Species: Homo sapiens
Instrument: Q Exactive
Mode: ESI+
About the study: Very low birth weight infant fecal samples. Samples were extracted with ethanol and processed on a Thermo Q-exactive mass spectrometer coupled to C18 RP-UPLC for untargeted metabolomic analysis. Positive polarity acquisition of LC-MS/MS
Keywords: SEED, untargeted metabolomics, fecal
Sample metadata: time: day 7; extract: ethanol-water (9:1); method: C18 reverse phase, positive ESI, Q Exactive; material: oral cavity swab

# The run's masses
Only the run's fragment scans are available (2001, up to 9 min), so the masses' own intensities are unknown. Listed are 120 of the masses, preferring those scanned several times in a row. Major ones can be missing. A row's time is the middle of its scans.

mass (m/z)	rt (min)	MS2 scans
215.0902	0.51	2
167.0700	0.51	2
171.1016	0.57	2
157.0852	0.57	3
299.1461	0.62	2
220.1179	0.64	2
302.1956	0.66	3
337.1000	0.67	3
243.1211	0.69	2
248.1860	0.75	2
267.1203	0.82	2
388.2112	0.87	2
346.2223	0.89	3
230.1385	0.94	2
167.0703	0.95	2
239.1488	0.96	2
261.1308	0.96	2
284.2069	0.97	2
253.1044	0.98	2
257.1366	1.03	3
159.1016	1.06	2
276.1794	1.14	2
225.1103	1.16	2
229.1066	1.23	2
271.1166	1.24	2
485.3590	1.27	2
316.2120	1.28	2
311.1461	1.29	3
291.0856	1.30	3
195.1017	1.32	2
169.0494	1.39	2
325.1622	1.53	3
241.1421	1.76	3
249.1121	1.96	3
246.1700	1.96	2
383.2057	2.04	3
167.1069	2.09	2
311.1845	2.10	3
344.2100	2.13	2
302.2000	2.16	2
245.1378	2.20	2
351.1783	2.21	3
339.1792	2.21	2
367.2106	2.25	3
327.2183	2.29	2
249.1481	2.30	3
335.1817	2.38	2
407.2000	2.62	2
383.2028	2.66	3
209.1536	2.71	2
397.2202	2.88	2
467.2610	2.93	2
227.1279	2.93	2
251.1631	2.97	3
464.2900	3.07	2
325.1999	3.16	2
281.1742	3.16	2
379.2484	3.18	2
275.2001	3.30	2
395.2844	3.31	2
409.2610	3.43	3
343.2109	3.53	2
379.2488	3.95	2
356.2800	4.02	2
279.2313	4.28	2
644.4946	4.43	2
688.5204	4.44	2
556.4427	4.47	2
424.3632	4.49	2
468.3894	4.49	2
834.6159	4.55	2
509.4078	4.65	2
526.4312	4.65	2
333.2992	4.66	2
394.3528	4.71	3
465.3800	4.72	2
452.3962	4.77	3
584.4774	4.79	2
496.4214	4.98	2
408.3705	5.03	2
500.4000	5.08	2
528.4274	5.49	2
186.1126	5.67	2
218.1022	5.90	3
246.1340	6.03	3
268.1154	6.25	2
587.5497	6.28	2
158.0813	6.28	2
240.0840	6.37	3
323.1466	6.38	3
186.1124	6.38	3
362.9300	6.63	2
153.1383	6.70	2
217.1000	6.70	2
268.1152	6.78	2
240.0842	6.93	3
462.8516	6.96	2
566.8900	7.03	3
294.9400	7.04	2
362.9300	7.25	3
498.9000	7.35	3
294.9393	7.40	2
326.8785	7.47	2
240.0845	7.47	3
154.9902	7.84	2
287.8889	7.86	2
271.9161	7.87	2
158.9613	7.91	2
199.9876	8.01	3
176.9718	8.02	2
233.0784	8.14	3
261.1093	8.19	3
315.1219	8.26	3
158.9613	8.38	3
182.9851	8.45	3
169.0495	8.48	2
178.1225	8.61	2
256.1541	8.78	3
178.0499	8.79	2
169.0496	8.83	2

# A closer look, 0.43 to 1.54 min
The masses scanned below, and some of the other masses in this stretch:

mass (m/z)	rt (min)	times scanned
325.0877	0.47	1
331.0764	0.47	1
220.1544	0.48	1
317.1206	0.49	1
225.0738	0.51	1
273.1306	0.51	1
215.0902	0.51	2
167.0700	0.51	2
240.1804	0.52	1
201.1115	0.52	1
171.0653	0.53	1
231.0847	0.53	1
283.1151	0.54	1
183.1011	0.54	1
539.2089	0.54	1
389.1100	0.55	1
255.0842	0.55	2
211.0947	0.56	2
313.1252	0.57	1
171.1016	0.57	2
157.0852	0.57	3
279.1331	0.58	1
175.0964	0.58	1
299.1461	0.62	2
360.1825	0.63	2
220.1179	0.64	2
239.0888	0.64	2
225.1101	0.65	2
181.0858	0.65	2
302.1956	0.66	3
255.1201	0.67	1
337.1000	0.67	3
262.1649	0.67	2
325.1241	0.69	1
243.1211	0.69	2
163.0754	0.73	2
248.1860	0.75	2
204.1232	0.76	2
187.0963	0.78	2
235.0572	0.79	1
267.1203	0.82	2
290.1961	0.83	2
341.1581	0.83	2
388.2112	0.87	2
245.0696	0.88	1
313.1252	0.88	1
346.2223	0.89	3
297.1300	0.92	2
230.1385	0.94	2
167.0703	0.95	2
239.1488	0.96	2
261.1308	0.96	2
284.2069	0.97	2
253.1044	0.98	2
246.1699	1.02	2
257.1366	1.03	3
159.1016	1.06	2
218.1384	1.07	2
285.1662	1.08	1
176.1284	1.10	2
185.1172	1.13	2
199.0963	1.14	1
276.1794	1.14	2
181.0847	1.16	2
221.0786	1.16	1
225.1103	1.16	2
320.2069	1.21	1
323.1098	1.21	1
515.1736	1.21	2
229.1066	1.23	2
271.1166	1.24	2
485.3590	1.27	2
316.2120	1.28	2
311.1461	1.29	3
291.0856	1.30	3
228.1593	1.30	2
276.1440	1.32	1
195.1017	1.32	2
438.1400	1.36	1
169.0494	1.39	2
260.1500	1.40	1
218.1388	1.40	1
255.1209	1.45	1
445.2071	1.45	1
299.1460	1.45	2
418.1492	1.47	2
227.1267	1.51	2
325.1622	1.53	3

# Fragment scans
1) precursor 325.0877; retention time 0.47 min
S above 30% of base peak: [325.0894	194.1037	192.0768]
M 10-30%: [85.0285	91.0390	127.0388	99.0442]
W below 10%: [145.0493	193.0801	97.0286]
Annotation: Best ion formula, uncertain: C13H18NaO8+. Estimated probability 0.70.
Peak formulas, by exact mass:
  m/z 85.0285 C4H5O2+
  m/z 91.0390 C3H7O3+
  m/z 97.0286 C5H5O2+
  m/z 99.0442 C5H7O2+
  m/z 127.0388 C6H7O3+ (C7H11NaO5 lost)
  m/z 145.0493 C6H9O4+ (C7H9NaO4 lost)
  m/z 325.0894 precursor

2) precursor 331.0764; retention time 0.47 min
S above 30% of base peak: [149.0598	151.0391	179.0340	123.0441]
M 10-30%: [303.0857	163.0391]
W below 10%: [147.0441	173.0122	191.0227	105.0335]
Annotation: Tentative formulas, best first: C12H15N2O9+, score 0.28; C15H16NaO7+, score 0.09; C10H20O10P+, score 0.09. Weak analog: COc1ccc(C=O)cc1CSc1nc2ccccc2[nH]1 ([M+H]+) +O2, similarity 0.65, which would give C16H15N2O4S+.

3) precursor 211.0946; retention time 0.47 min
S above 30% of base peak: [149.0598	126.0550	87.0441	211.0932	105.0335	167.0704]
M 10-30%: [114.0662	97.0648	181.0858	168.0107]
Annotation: Ion formula C9H16NaO4+; adduct and structure open. Another ion of the same compound would help confirm this.

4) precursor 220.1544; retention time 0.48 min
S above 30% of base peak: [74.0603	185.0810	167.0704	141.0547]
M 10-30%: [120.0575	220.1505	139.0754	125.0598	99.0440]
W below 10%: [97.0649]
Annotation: Best ion formula, uncertain: C10H22NO4+. Estimated probability 0.59.
Peak formulas, by exact mass:
  m/z 74.0603 C3H8NO+ (C7H14O3 lost)
  m/z 97.0649 C6H9O+
  m/z 99.0440 C5H7O2+
  m/z 120.0575 C8H8O+•
  m/z 125.0598 C7H9O2+
  m/z 139.0754 C8H11O2+

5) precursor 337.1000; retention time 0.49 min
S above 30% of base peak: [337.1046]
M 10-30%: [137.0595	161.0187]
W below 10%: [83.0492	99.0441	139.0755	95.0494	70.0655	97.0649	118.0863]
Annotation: Low-mass fragments fit 118.0863 C5H12NO2+, 70.0655 C4H8N+. Commonly read as 70.0655 (proline immonium), though other structures fit.

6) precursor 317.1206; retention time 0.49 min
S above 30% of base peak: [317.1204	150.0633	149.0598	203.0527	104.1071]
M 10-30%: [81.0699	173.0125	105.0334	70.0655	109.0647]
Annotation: Low-mass fragments fit 104.1071 C5H14NO+, 81.0699 C6H9+, 70.0655 C4H8N+. Commonly read as 104.1071 (choline), 70.0655 (proline immonium), though other structures fit.

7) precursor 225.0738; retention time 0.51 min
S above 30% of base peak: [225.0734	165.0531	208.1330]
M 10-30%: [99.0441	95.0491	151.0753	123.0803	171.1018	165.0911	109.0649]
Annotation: Precursor loses C2H4O2 to 165.0531.

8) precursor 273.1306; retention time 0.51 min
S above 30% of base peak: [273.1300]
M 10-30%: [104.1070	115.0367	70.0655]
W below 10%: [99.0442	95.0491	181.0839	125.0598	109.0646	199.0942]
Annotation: Low-mass fragments fit 104.1070 C5H14NO+, 70.0655 C4H8N+. Commonly read as 104.1070 (choline), 70.0655 (proline immonium), though other structures fit.

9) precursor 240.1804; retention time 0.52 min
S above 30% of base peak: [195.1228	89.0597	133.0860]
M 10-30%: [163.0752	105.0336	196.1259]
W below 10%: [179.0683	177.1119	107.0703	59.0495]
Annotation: [M+NH4]+ of C10H22O5, probably 3,6,9,12-Tetraoxatetradecan-1-ol, CCOCCOCCOCCOCCO. Estimated probability 0.70. Likely class: Organooxygen compounds.
Ranked candidates for C10H22O5 [M+NH4]+:
  3,6,9,12-Tetraoxatetradecan-1-ol, CCOCCOCCOCCOCCO, p=0.70
  other, p=0.30
Peak formulas, by exact mass:
  m/z 59.0495 C3H7O+
  m/z 89.0597 C4H9O2+
  m/z 107.0703 C4H11O3+ (*OCCOCCO)
  m/z 177.1119 C8H17O4+
  m/z 195.1228 C8H19O5+ (C2H7N lost)

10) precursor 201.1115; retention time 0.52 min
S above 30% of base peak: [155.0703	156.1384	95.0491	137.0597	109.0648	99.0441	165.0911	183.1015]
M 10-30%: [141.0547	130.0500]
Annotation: Ion formula C10H17O4+; adduct and structure open. Another ion of the same compound would help confirm this. Estimated probability 0.93.
Peak formulas, by exact mass:
  m/z 95.0491 C6H7O+ (C4H10O3 lost)
  m/z 99.0441 C5H7O2+ (C5H10O2 lost)
  m/z 109.0648 C7H9O+ (C3H8O3 lost)
  m/z 137.0597 C8H9O2+
  m/z 141.0547 C7H9O3+ (C3H8O lost)
  m/z 155.0703 C8H11O3+ (C2H6O lost)
  m/z 165.0911 C10H13O2+ (2 H2O lost)
  m/z 183.1015 C10H15O3+ (H2O lost)

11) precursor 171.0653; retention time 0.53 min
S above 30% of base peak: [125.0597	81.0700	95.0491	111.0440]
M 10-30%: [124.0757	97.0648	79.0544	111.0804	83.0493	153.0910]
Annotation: Ion formula C8H11O4+; adduct and structure open. Estimated probability 1.00.
Peak formulas, by exact mass:
  m/z 79.0544 C6H7+ (C2H4O4 lost)
  m/z 81.0700 C6H9+ (C2H2O4 lost)
  m/z 83.0493 C5H7O+ (C3H4O3 lost)
  m/z 95.0491 C6H7O+ (C2H4O3 lost)
  m/z 97.0648 C6H9O+ (C2H2O3 lost)
  m/z 111.0440 C6H7O2+ (C2H4O2 lost)
  m/z 125.0597 C7H9O2+ (CH2O2 lost)

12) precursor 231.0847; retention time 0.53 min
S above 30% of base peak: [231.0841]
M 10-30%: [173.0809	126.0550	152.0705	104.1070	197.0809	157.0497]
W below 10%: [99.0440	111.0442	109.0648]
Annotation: Unknown.

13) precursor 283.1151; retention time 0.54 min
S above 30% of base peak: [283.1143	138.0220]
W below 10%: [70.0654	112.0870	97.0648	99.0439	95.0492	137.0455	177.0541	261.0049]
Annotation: Low-mass fragments fit 70.0654 C4H8N+. Commonly read as 70.0654 (proline immonium), though other structures fit.

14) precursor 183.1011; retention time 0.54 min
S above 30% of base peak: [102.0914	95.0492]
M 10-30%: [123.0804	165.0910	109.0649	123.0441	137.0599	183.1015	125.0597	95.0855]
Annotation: Ion C10H15O3+, likely [M+H]+ of C10H14O3; structure open. Estimated probability 0.86.
Peak formulas, by exact mass:
  m/z 95.0492 C6H7O+ (C4H8O2 lost)
  m/z 95.0855 C7H11+ (C3H4O3 lost)
  m/z 109.0649 C7H9O+ (C3H6O2 lost)
  m/z 123.0441 C7H7O2+ (C3H8O lost)
  m/z 125.0597 C7H9O2+ (C3H6O lost)
  m/z 137.0599 C8H9O2+ (C2H6O lost)
  m/z 165.0910 C10H13O2+ (H2O lost)
  m/z 183.1015 precursor

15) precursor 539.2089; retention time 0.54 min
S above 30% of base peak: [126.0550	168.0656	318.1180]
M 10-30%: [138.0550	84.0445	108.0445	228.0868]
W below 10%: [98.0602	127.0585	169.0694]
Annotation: Ion C21H35N2O14+, likely [M+H]+ of C21H34N2O14; structure open. Estimated probability 0.99. Likely class: Organooxygen compounds.
Ranked candidates for C21H34N2O14 [M+H]+:
  (DAG)(NAM)-None, CC(=O)NC1C(OC2C(CO)OC(O)C(NC(C)=O)C2OC(C)C(=O)O)OC(COC(C)=O)C(O)C1O, p=0.12
  CC(=O)NC1C(O)OC(CO)C(OC2OC(COC(C)=O)C(O)C(OC(C)C(=O)O)C2NC(C)=O)C1O (in silico), p=0.08
  (NAG)(DAM)-None, CC(=O)NC1C(OC2C(COC(C)=O)OC(O)C(NC(C)=O)C2OC(C)C(=O)O)OC(CO)C(O)C1O, p=0.05
  other, p=0.75
Peak formulas, by exact mass:
  m/z 84.0445 C4H6NO+
  m/z 98.0602 C5H8NO+
  m/z 108.0445 C6H6NO+
  m/z 126.0550 C6H8NO2+
  m/z 138.0550 C7H8NO2+
  m/z 168.0656 C8H10NO3+
  m/z 228.0868 C10H14NO5+
  m/z 318.1180 C13H20NO8+

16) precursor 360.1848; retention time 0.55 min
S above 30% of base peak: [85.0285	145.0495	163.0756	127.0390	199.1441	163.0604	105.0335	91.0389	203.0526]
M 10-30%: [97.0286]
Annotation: Best ion formula, uncertain: C13H30NO10+. The call may need more than this one scan. Estimated probability 0.62.
Peak formulas, by exact mass:
  m/z 85.0285 C4H5O2+
  m/z 91.0389 C3H7O3+
  m/z 97.0286 C5H5O2+
  m/z 105.0335 C7H5O+
  m/z 127.0390 C6H7O3+
  m/z 145.0495 C6H9O4+
  m/z 163.0604 C6H11O5+
  m/z 163.0756 C10H11O2+

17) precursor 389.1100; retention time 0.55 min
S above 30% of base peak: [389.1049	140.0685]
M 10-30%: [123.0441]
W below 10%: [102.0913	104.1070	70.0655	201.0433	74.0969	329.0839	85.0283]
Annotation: Low-mass fragments fit 104.1070 C5H14NO+, 85.0283 C4H5O2+, 74.0969 C4H12N+, 70.0655 C4H8N+. Commonly read as 104.1070 (choline), 70.0655 (proline immonium), though other structures fit. Tentative formulas, best first: C17H17N4O7+, score 0.10.

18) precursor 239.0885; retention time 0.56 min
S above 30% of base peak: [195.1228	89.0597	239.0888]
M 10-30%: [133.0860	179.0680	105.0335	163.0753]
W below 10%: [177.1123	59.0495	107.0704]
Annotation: Best ion formula, uncertain: C10H16NaO5+. A better scan would help confirm this. Estimated probability 0.75.
Peak formulas, by exact mass:
  m/z 59.0495 C3H7O+ (C7H9NaO4 lost)
  m/z 89.0597 C4H9O2+ (C6H7NaO3 lost)
  m/z 105.0335 C7H5O+
  m/z 107.0704 C4H11O3+ (C6H5NaO2 lost)
  m/z 163.0753 C10H11O2+
  m/z 179.0680 C8H12NaO3+ (C2H4O2 lost)
  m/z 239.0888 precursor

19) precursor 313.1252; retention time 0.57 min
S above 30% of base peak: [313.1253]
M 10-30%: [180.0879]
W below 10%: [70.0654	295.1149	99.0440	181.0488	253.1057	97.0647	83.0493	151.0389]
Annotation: Precursor loses H2O to 295.1149. Low-mass fragments fit 70.0654 C4H8N+. Commonly read as 70.0654 (proline immonium), though other structures fit. Tentative formulas, best first: C10H21N2O9+, score 0.10.

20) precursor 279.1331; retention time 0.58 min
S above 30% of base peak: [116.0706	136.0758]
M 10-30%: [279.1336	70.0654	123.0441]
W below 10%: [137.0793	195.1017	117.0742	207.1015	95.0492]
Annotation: Formula C14H18N2O4, ion [M+H]+. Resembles tyrosyl-proline (NC(Cc1ccc(O)cc1)C(=O)N1CCCC1C(=O)O) but not peak for peak; possibly an isomer. (Organic acids and derivatives > Carboxylic acids and derivatives).
Peak formulas, by exact mass:
  m/z 70.0654 C4H8N+
  m/z 116.0706 C5H10NO2+ (C9H9NO2 lost)
  m/z 136.0758 C8H10NO+ (C6H9NO3 lost)
  m/z 279.1336 precursor

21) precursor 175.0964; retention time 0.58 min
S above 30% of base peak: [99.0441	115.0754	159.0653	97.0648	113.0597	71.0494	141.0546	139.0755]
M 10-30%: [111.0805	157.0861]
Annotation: Ion formula C8H15O4+; adduct and structure open. Estimated probability 0.99.
Peak formulas, by exact mass:
  m/z 71.0494 C4H7O+ (C4H8O3 lost)
  m/z 97.0648 C6H9O+ (C2H6O3 lost)
  m/z 99.0441 C5H7O2+ (C3H8O2 lost)
  m/z 111.0805 C7H11O+ (CH2O2 + H2O lost)
  m/z 113.0597 C6H9O2+ (C2H6O2 lost)
  m/z 115.0754 C6H11O2+ (C2H4O2 lost)
  m/z 139.0755 C8H11O2+ (2 H2O lost)
  m/z 141.0546 C7H9O3+
  m/z 157.0861 C8H13O3+ (H2O lost)
  m/z 159.0653 C7H11O4+ (CH4 lost)

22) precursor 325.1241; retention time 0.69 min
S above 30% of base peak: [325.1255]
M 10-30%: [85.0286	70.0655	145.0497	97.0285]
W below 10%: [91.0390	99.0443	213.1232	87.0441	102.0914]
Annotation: Low-mass fragments fit 91.0390 C3H7O3+, 87.0441 C4H7O2+, 85.0286 C4H5O2+, 70.0655 C4H8N+. Commonly read as 70.0655 (proline immonium), though other structures fit.

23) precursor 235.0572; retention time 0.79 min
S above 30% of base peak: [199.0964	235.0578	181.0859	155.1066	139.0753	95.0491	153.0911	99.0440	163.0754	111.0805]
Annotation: Best ion formula, uncertain: C10H12NaO5+. Another ion of the same compound would help confirm this. Estimated probability 0.88.
Peak formulas, by exact mass:
  m/z 95.0491 C6H7O+ (C4H5NaO4 lost)
  m/z 99.0440 C5H7O2+ (C5H5NaO3 lost)
  m/z 111.0805 C7H11O+ (C3HNaO4 lost)
  m/z 139.0753 C8H11O2+ (C2HNaO3 lost)
  m/z 235.0578 precursor

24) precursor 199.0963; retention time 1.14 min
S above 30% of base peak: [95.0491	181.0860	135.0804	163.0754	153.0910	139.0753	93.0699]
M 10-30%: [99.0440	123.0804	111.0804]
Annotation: Ion C10H15O4+, likely [M+H]+ of C10H14O4; structure open. Estimated probability 0.85.
Peak formulas, by exact mass:
  m/z 93.0699 C7H9+ (C3H6O4 lost)
  m/z 95.0491 C6H7O+ (C4H8O3 lost)
  m/z 99.0440 C5H7O2+ (C5H8O2 lost)
  m/z 111.0804 C7H11O+ (C3H4O3 lost)
  m/z 139.0753 C8H11O2+ (C2H4O2 lost)
  m/z 153.0910 C9H13O2+ (CH2O2 lost)
  m/z 163.0754 C10H11O2+ (2 H2O lost)
  m/z 181.0860 C10H13O3+ (H2O lost)

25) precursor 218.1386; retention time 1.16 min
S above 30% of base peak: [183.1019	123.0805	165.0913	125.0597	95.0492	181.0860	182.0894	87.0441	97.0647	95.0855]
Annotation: Ion C10H20NO4+, likely [M+NH4]+ of C10H16O4; structure open. Estimated probability 0.98.
Peak formulas, by exact mass:
  m/z 87.0441 C4H7O2+ (C6H13NO2 lost)
  m/z 95.0492 C6H7O+
  m/z 95.0855 C7H11+ (C3H9NO4 lost)
  m/z 97.0647 C6H9O+ (C4H11NO3 lost)
  m/z 125.0597 C7H9O2+
  m/z 165.0913 C10H13O2+ (2 H2O + NH3 lost)
  m/z 183.1019 C10H15O3+ (H2O + NH3 lost)

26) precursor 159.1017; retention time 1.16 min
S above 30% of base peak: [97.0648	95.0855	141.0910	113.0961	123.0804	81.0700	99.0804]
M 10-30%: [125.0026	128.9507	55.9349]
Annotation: Ion C8H15O3+, likely [M+H]+ of C8H14O3; structure open. Estimated probability 0.78.
Peak formulas, by exact mass:
  m/z 81.0700 C6H9+ (C2H6O3 lost)
  m/z 95.0855 C7H11+ (CH2O2 + H2O lost)
  m/z 97.0648 C6H9O+ (C2H6O2 lost)
  m/z 99.0804 C6H11O+ (C2H4O2 lost)
  m/z 113.0961 C7H13O+ (CH2O2 lost)
  m/z 141.0910 C8H13O2+ (H2O lost)

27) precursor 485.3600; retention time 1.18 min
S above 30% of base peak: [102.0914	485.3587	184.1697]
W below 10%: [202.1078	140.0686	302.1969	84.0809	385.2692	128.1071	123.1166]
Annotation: Ion C26H49N2O6+, likely [M+H]+ of C26H48N2O6; structure open. Estimated probability 0.96.
Ranked candidates for C26H48N2O6 [M+H]+:
  CC1(C)CC(OC(=O)CCC(=O)OC2CC(C)(C)N(CCO)C(C)(C)C2)CC(C)(C)N1CCO, p=0.49
  CCON1C(C)(C)CC(OC(=O)CCC(=O)OC2CC(C)(C)N(OCC)C(C)(C)C2)CC1(C)C, p=0.05
  other, p=0.46
Peak formulas, by exact mass:
  m/z 84.0809 C5H10N+
  m/z 102.0914 C5H12NO+
  m/z 123.1166 C9H15+
  m/z 128.1071 C7H14NO+
  m/z 184.1697 C11H22NO+
  m/z 202.1078 C9H16NO4+
  m/z 302.1969 C15H28NO5+ (C11H21NO lost)
  m/z 385.2692 C20H37N2O5+ (C6H12O lost)
  m/z 485.3587 precursor

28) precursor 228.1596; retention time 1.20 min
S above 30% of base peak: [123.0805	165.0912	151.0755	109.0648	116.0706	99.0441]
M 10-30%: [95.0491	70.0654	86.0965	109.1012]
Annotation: Ion formula C12H22NO3+; adduct and structure open. Estimated probability 1.00.
Peak formulas, by exact mass:
  m/z 95.0491 C6H7O+ (C6H15NO2 lost)
  m/z 99.0441 C5H7O2+ (C7H15NO lost)
  m/z 109.0648 C7H9O+ (C5H13NO2 lost)
  m/z 109.1012 C8H13+ (C4H9NO3 lost)
  m/z 151.0755 C9H11O2+
  m/z 165.0912 C10H13O2+

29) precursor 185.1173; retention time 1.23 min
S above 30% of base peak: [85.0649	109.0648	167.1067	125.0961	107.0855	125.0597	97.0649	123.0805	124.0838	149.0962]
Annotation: Ion C10H17O3+, likely [M+H]+ of C10H16O3; structure open. Estimated probability 0.88.
Ranked candidates for C10H16O3 [M+H]+:
  3-isopropenyl-6-oxoheptanoic acid, C=C(C)C(CCC(C)=O)CC(=O)O, p=0.14
  other, p=0.86
Peak formulas, by exact mass:
  m/z 85.0649 C5H9O+ (C5H8O2 lost)
  m/z 97.0649 C6H9O+ (C4H8O2 lost)
  m/z 107.0855 C8H11+ (C2H6O3 lost)
  m/z 109.0648 C7H9O+ (C3H8O2 lost)
  m/z 125.0597 C7H9O2+ (C3H8O lost)
  m/z 167.1067 C10H15O2+ (H2O lost)

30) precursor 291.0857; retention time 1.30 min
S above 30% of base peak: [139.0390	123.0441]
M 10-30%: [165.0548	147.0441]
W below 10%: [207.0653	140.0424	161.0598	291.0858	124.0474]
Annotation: epicatechin, C15H14O6, [M+H]+, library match (level 2). SMILES Oc1cc(O)c2c(c1)OC(c1ccc(O)c(O)c1)C(O)C2 Could also be 3`,4,4`,5,7-Pentahydroxyflavan (Oc1cc(O)c2c(c1)OC(c1ccc(O)c(O)c1)CC2O). Belongs to Phenylpropanoids and polyketides / Flavonoids.
Peak formulas, by exact mass:
  m/z 123.0441 C7H7O2+ (C8H8O4 lost)
  m/z 139.0390 C7H7O3+ (C8H8O3 lost)
  m/z 147.0441 C9H7O2+ (C6H8O4 lost)
  m/z 161.0598 C10H9O2+ (C5H6O4 lost)
  m/z 165.0548 C9H9O3+ (C6H6O3 lost)
  m/z 207.0653 C11H11O4+ (C4H4O2 lost)
  m/z 291.0858 precursor

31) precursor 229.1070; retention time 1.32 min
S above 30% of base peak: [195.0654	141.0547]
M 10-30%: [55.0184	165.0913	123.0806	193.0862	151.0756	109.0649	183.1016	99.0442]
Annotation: Best ion formula, uncertain: C11H17O5+. Estimated probability 0.82.
Peak formulas, by exact mass:
  m/z 55.0184 C3H3O+ (C8H14O4 lost)
  m/z 99.0442 C5H7O2+ (C6H10O3 lost)
  m/z 109.0649 C7H9O+ (C4H8O4 lost)
  m/z 141.0547 C7H9O3+ (C4H8O2 lost)
  m/z 151.0756 C9H11O2+ (C2H6O3 lost)
  m/z 165.0913 C10H13O2+ (CH2O2 + H2O lost)
  m/z 183.1016 C10H15O3+ (CH2O2 lost)
  m/z 193.0862 C11H13O3+ (2 H2O lost)
  m/z 195.0654 C10H11O4+

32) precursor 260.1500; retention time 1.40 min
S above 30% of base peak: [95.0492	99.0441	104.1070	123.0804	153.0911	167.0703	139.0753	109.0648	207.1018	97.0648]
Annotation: Ion formula C12H22NO5+; adduct and structure open. Estimated probability 0.93.
Peak formulas, by exact mass:
  m/z 95.0492 C6H7O+ (C6H15NO4 lost)
  m/z 97.0648 C6H9O+ (C6H13NO4 lost)
  m/z 99.0441 C5H7O2+ (C7H15NO3 lost)
  m/z 109.0648 C7H9O+ (C5H13NO4 lost)
  m/z 139.0753 C8H11O2+ (C4H11NO3 lost)
  m/z 153.0911 C9H13O2+ (C3H9NO3 lost)
  m/z 167.0703 C9H11O3+
  m/z 207.1018 C12H15O3+ (2 H2O + NH3 lost)

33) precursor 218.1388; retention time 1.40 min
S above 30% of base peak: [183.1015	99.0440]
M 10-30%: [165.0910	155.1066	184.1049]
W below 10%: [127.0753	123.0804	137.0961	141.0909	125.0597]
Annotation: Ion C10H20NO4+, likely [M+NH4]+ of C10H16O4; structure open. Estimated probability 0.99.
Ranked candidates for C10H16O4 [M+NH4]+:
  6,9-dioxo-decanoic acid, CC(=O)CCC(=O)CCCCC(=O)O, p=0.18
  other, p=0.82
Peak formulas, by exact mass:
  m/z 99.0440 C5H7O2+ (C5H13NO2 lost)
  m/z 125.0597 C7H9O2+
  m/z 127.0753 C7H11O2+ (C3H9NO2 lost)
  m/z 137.0961 C9H13O+
  m/z 141.0909 C8H13O2+ (C2H7NO2 lost)
  m/z 155.1066 C9H15O2+ (CH5NO2 lost)
  m/z 165.0910 C10H13O2+ (2 H2O + NH3 lost)
  m/z 183.1015 C10H15O3+ (H2O + NH3 lost)

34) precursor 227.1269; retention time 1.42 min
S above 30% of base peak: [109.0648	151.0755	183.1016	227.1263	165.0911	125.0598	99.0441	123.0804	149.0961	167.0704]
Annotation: Level 4: C12H19O4+.
Peak formulas, by exact mass:
  m/z 99.0441 C5H7O2+ (C7H12O2 lost)
  m/z 109.0648 C7H9O+ (C5H10O3 lost)
  m/z 125.0598 C7H9O2+ (C5H10O2 lost)
  m/z 151.0755 C9H11O2+ (C3H8O2 lost)
  m/z 165.0911 C10H13O2+ (C2H6O2 lost)
  m/z 167.0704 C9H11O3+ (C3H8O lost)
  m/z 183.1016 C10H15O3+ (C2H4O lost)
  m/z 227.1263 precursor

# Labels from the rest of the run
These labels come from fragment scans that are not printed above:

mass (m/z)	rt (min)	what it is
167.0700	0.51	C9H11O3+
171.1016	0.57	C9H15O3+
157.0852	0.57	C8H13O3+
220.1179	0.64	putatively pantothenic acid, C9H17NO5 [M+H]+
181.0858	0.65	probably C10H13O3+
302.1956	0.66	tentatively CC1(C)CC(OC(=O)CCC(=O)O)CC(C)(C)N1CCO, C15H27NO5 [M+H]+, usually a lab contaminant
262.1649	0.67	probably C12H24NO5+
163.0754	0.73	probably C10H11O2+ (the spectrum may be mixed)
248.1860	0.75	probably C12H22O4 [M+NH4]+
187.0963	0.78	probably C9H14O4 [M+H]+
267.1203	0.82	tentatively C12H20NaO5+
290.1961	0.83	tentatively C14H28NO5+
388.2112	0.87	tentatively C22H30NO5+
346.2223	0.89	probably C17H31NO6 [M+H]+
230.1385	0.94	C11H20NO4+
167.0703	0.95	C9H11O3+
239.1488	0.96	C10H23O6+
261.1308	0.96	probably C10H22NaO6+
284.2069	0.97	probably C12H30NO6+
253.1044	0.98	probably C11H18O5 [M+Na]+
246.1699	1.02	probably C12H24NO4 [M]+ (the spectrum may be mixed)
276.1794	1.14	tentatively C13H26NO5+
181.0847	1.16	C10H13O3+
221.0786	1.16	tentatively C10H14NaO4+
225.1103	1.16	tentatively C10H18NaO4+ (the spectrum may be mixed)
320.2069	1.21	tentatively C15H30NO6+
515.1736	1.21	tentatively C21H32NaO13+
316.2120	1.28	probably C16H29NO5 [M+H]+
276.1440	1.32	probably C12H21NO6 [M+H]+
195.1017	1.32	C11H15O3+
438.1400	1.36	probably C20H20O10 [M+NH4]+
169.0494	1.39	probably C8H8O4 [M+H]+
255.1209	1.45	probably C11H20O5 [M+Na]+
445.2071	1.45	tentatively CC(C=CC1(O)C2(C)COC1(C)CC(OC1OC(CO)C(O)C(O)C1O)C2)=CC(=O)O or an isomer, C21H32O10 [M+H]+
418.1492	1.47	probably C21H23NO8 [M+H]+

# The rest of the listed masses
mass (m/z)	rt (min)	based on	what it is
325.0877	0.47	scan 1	tentatively C13H18NaO8+
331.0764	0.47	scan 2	unknown
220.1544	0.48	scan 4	tentatively C10H22NO4+
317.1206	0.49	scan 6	unknown
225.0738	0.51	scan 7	unknown
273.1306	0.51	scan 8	unknown
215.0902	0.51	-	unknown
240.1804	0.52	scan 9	likely 3,6,9,12-Tetraoxatetradecan-1-ol, C10H22O5 [M+NH4]+, usually a lab contaminant
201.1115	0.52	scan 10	probably C10H17O4+
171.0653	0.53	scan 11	C8H11O4+
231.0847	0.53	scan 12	unknown
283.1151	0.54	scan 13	unknown
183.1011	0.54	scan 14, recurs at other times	probably C10H14O3 [M+H]+ (perhaps background, or a peak's tail)
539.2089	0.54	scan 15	probably C21H34N2O14 [M+H]+
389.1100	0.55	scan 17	unknown
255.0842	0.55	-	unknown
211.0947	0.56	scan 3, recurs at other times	probably C9H16NaO4+ (perhaps background, or a peak's tail)
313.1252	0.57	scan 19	unknown
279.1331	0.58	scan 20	tentatively tyrosyl-proline or an isomer, C14H18N2O4 [M+H]+
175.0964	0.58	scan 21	C8H15O4+
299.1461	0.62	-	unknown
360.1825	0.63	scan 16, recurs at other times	tentatively C13H30NO10+ (perhaps background, or a peak's tail)
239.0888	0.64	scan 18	tentatively C10H16NaO5+
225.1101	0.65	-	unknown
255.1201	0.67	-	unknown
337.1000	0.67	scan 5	unknown
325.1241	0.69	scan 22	unknown
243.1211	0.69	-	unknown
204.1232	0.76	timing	probably [M+NH4]+ of the molecule that gives 187.0963 (C9H14O4)
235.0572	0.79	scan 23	tentatively C10H12NaO5+
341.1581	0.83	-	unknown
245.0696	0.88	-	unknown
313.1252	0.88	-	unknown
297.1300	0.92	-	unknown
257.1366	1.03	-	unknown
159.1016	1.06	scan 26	probably C8H14O3 [M+H]+
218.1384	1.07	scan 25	probably C10H16O4 [M+NH4]+
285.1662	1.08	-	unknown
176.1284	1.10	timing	probably [M+NH4]+ of the molecule that gives 159.1016 (C8H14O3)
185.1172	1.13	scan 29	probably C10H16O3 [M+H]+
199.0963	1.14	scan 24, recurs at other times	probably C10H14O4 [M+H]+ (perhaps background, or a peak's tail)
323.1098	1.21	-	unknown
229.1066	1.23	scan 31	tentatively C11H17O5+
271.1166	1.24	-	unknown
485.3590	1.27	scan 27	probably C26H48N2O6 [M+H]+
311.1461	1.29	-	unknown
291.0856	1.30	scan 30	putatively epicatechin or an isomer, C15H14O6 [M+H]+
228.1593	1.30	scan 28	C12H22NO3+
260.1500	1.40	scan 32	C12H22NO5+
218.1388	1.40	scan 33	probably C10H16O4 [M+NH4]+
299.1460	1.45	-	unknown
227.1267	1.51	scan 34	C12H19O4+
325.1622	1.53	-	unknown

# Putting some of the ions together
- At 0.78 min, 2 masses probably come from one molecule, C9H14O4: 187.0963 [M+H]+ and 204.1232 [M+NH4]+.
- At 1.06 min, 2 masses probably come from one molecule, C8H14O3: 159.1016 [M+H]+ and 176.1284 [M+NH4]+.